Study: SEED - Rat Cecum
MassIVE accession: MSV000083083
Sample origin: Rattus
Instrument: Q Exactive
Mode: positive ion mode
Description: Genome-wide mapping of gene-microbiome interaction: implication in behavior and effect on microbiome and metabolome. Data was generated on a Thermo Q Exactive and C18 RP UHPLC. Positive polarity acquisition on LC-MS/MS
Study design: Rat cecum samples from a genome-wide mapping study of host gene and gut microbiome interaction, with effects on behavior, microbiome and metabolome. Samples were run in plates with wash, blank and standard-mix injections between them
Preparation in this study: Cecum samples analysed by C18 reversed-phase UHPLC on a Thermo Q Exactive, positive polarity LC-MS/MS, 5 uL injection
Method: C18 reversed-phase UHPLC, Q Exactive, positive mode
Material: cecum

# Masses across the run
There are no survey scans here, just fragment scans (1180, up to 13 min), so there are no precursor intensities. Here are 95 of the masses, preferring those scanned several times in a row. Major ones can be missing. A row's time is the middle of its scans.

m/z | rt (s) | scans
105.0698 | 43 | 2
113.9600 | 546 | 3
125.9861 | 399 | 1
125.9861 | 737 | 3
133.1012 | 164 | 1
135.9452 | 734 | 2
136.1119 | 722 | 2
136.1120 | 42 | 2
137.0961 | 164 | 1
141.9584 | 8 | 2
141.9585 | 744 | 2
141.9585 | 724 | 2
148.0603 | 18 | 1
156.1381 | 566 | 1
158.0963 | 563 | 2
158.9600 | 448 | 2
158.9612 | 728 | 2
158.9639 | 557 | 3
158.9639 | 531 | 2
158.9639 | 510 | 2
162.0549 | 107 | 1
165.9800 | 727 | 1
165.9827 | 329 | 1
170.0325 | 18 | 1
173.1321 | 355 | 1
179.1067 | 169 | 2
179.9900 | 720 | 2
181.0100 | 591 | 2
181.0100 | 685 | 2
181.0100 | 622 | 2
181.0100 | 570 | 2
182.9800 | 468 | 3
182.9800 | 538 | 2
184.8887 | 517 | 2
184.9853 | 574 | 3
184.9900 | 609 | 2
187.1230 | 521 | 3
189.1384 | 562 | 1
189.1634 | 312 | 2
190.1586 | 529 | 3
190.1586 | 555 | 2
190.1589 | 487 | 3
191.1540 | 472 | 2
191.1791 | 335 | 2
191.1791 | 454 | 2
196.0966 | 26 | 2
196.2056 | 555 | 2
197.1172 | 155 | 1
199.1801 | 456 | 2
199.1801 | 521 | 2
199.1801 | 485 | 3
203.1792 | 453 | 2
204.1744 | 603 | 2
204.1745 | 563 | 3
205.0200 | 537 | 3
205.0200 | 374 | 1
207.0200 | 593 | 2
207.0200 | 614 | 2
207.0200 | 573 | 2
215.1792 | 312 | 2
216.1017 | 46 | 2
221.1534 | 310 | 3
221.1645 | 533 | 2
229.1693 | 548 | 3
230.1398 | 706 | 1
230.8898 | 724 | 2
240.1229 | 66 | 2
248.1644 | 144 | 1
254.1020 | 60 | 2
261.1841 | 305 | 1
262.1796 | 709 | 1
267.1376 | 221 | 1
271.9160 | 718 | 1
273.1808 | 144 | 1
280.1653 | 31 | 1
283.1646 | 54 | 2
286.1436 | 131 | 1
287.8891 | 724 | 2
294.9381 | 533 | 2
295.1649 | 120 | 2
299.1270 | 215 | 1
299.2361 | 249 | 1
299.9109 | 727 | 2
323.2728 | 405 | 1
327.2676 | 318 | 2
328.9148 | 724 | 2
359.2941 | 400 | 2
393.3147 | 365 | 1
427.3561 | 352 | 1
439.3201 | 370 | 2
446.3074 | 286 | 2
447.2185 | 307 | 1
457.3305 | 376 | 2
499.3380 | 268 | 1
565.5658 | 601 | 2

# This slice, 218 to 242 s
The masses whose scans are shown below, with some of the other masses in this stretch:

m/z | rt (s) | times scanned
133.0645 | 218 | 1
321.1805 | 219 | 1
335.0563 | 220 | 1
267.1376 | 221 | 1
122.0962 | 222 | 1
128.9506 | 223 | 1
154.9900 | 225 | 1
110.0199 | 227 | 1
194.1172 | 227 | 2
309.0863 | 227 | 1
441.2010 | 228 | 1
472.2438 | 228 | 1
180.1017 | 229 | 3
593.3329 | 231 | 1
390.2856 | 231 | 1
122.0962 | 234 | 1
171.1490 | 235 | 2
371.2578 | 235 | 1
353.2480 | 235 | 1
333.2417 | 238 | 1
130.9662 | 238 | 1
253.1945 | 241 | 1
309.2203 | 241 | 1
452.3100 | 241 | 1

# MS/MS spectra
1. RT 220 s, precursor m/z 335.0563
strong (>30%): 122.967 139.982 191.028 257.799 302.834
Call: Reads as inorganic or metal-containing ion.

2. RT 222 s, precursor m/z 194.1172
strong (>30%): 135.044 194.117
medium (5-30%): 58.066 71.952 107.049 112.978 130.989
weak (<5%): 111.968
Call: Likely formula C11H16NO2 ([M]+, ion C11H16NO2+).
Peak formulas, by exact mass: 58.066: C3H8N+; 107.049: C7H7O+ loss of C4H9NO; 135.044: C8H7O2+ loss of C3H9N; 194.117: precursor
Candidates for C11H16NO2 [M]+, with the chance of each: (4-carboxyphenyl)methyl-trimethylazanium, C[N+](C)(C)Cc1ccc(C(=O)O)cc1, p=0.48; (3-carboxyphenyl)methyl-trimethylazanium, C[N+](C)(C)Cc1cccc(C(=O)O)c1, p=0.03; not listed, p=0.49

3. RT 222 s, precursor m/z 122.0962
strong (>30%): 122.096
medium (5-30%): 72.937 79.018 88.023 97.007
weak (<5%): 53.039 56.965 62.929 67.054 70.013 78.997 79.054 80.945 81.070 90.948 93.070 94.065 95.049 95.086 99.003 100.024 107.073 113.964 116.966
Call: Ion formula C8H12N+; adduct and structure open. This scan alone may not settle the call.

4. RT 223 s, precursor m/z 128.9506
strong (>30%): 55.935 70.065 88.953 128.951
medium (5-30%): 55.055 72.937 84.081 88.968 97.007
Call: Reads as inorganic or metal-containing ion.

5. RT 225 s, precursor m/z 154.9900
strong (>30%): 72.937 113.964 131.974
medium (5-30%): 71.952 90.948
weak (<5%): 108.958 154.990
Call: Reads as inorganic or metal-containing ion.

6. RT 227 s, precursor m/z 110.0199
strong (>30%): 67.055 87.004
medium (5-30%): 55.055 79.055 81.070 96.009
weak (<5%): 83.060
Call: Reads as inorganic or metal-containing ion. This scan alone may not settle the call.

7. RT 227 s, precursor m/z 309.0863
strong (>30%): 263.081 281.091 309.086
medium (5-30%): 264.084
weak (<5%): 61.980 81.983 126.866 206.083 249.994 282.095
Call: [M+H]+ of C17H12N2O4, probably Flazin, O=C(O)c1cc2c([nH]c3ccccc32)c(-c2ccc(CO)o2)n1.
Peak formulas, by exact mass: 263.081: C16H11N2O2+ loss of CH2O2; 281.091: C16H13N2O3+ loss of CO; 309.086: precursor
Candidates for C17H12N2O4 [M+H]+, with the chance of each: Flazin, O=C(O)c1cc2c([nH]c3ccccc32)c(-c2ccc(CO)o2)n1, p=0.75; not listed, p=0.25

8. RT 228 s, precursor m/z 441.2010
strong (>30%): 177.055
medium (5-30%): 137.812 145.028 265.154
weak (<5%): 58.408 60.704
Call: C24H28N2O6, seen as [M+H]+; assigned to Diferuloyl putrescine, COc1cc(C=CC(=O)NCCCCNC(=O)C=Cc2ccc(O)c(OC)c2)ccc1O. Class: Cinnamic acids and derivatives.
Peak formulas, by exact mass: 145.028: C9H5O2+; 177.055: C10H9O3+ feruloyl acylium; 265.154: C14H21N2O3+
Candidates for C24H28N2O6 [M+H]+, with the chance of each: Diferuloyl putrescine, COc1cc(C=CC(=O)NCCCCNC(=O)C=Cc2ccc(O)c(OC)c2)ccc1O, p=0.94; not listed, p=0.06

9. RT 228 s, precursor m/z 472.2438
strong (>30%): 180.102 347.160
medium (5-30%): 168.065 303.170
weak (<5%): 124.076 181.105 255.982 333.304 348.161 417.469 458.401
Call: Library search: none. Candidate ion formulas, none certain: C25H34N3O6+, score 0.41. Fragments with one fitting formula: 168.065 C8H10NO3+.

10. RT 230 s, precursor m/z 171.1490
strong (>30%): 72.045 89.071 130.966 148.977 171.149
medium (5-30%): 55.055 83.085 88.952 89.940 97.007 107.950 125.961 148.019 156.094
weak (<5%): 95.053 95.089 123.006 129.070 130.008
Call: Ion formula probably C9H19N2O+.

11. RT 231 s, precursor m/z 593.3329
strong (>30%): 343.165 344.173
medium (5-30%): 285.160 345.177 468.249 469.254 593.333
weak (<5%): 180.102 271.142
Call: Likely formula C33H44N4O6 ([M+H]+, ion C33H45N4O6+). Class: Tetrapyrroles and derivatives.
Peak formulas, by exact mass: 285.160: C17H21N2O2+; 343.165: C19H23N2O4+; 344.173: C19H24N2O4+•; 468.249: C26H34N3O5+; 593.333: precursor
Candidates for C33H44N4O6 [M+H]+, with the chance of each: CCC1=C(C)C(Cc2[nH]c(C=C3N=C(CC4NC(=O)C(C)C4CC)C(C)=C3CCC(=O)O)c(CCC(=O)O)c2C)NC1=O (in silico), p=0.16; not listed, p=0.84

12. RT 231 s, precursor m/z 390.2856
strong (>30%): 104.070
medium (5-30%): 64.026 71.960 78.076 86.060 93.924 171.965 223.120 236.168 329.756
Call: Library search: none. Candidate ion formulas, none certain: C20H40NO6+, score 0.15. Fragments with one fitting formula: 104.070 C4H10NO2+, 86.060 C4H8NO+.

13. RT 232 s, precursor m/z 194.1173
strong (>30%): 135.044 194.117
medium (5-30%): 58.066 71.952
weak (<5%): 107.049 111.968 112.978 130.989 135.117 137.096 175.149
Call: Tentatively (4-carboxyphenyl)methyl-trimethylazanium, C[N+](C)(C)Cc1ccc(C(=O)O)cc1 (C11H16NO2, [M]+).
Peak formulas, by exact mass: 58.066: C3H8N+; 107.049: C7H7O+ loss of C4H9NO; 135.044: C8H7O2+ loss of C3H9N; 194.117: precursor
Candidates for C11H16NO2 [M]+, with the chance of each: (4-carboxyphenyl)methyl-trimethylazanium, C[N+](C)(C)Cc1ccc(C(=O)O)cc1, p=0.56; (3-carboxyphenyl)methyl-trimethylazanium, C[N+](C)(C)Cc1cccc(C(=O)O)c1, p=0.06; not listed, p=0.38

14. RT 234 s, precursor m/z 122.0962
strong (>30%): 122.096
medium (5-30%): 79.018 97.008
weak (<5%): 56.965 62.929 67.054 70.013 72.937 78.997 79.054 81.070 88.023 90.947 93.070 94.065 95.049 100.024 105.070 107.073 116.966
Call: Ion formula C8H12N+; adduct and structure open. This scan alone may not settle the call.

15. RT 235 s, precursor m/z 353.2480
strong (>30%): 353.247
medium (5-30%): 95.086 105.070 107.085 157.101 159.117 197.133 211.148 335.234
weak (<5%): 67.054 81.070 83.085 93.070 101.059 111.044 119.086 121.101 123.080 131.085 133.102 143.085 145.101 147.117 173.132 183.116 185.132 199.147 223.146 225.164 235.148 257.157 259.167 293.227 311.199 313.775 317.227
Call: Ion formula C24H33O2+; adduct and structure open.
Peak formulas, by exact mass: 67.054: C5H7+; 81.070: C6H9+; 83.085: C6H11+; 93.070: C7H9+; 95.086: C7H11+; 101.059: C5H9O2+; 105.070: C8H9+; 107.085: C8H11+; 111.044: C6H7O2+; 119.086: C9H11+; 121.101: C9H13+; 123.080: C8H11O+; 131.085: C10H11+; 133.102: C10H13+; 143.085: C11H11+; 145.101: C11H13+; 147.117: C11H15+; 157.101: C12H13+; 159.117: C12H15+; 173.132: C13H17+; 183.116: C14H15+; 185.132: C14H17+; 197.133: C15H17+; 199.147: C15H19+; 211.148: C16H19+; 225.164: C17H21+; 235.148: C18H19+; 293.227: C22H29+ loss of C2H4O2; 311.199: C21H27O2+ loss of C3H6; 353.247: precursor

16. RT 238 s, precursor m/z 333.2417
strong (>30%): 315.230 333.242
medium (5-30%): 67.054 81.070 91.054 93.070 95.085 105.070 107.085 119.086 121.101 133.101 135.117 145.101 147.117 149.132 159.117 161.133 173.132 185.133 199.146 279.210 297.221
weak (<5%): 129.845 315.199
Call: Likely formula C21H32O3 ([M+H]+, ion C21H33O3+). Class: Steroids and steroid derivatives.
Peak formulas, by exact mass: 67.054: C5H7+; 81.070: C6H9+; 91.054: C7H7+; 93.070: C7H9+; 95.085: C7H11+; 105.070: C8H9+; 107.085: C8H11+; 119.086: C9H11+; 121.101: C9H13+; 133.101: C10H13+; 135.117: C10H15+; 145.101: C11H13+; 147.117: C11H15+; 149.132: C11H17+; 159.117: C12H15+; 161.133: C12H17+; 173.132: C13H17+; 185.133: C14H17+; 279.210: C21H27+ loss of 3 H2O; 297.221: C21H29O+ loss of 2 H2O; 333.242: precursor

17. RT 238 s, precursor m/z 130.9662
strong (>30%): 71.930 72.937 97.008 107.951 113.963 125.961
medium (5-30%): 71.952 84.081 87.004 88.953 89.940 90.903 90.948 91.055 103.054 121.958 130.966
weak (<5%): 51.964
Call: Reads as inorganic or metal-containing ion.

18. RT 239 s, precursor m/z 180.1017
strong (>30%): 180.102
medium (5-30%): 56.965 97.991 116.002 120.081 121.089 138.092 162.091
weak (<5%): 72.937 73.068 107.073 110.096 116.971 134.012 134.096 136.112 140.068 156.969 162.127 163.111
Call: Ion formula C10H14NO2+; adduct and structure open.

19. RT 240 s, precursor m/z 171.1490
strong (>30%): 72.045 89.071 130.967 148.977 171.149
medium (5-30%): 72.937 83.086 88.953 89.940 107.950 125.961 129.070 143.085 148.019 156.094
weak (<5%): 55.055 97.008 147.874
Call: Tentatively 3-Cyclohexyl-1,1-dimethylurea, CN(C)C(=O)NC1CCCCC1 (C9H18N2O, [M+H]+).
Peak formulas, by exact mass: 55.055: C4H7+; 72.045: C3H6NO+ loss of C6H13N; 83.086: C6H11+ loss of C3H8N2O; 89.071: C3H9N2O+ loss of C6H10; 171.149: precursor
Candidates for C9H18N2O [M+H]+, with the chance of each: 3-Cyclohexyl-1,1-dimethylurea, CN(C)C(=O)NC1CCCCC1, p=0.60; not listed, p=0.40

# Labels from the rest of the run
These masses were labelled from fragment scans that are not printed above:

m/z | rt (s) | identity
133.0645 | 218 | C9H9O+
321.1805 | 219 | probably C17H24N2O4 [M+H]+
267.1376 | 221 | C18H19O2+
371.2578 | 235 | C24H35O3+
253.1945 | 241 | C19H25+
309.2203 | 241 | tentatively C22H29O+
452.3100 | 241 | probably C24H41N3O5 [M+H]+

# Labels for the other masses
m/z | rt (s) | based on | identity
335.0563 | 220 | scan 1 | probably an inorganic or metal-containing ion
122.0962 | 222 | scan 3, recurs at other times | probably C8H12N+ (perhaps background, or a peak's tail)
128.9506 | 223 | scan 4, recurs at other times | probably an inorganic or metal-containing ion (perhaps background, or a peak's tail)
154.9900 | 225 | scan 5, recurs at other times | probably an inorganic or metal-containing ion (perhaps background, or a peak's tail)
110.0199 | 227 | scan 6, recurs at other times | probably an inorganic or metal-containing ion (perhaps background, or a peak's tail)
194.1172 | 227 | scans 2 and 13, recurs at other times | tentatively (4-carboxyphenyl)methyl-trimethylazanium, C11H16NO2 [M]+, usually a lab contaminant (perhaps background, or a peak's tail)
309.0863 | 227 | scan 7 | likely Flazin, C17H12N2O4 [M+H]+
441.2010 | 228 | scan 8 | Diferuloyl putrescine, C24H28N2O6 [M+H]+
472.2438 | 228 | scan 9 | no label
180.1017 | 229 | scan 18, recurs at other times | probably C10H14NO2+ (perhaps background, or a peak's tail)
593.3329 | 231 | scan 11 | probably C33H44N4O6 [M+H]+
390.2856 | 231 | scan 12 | no label
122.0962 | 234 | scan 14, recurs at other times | probably C8H12N+ (perhaps background, or a peak's tail)
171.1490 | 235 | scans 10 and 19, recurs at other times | tentatively 3-Cyclohexyl-1,1-dimethylurea, C9H18N2O [M+H]+ (perhaps background, or a peak's tail)
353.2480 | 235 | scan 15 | C24H33O2+
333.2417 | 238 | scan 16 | probably C21H32O3 [M+H]+
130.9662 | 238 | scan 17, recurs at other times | probably an inorganic or metal-containing ion (perhaps background, or a peak's tail)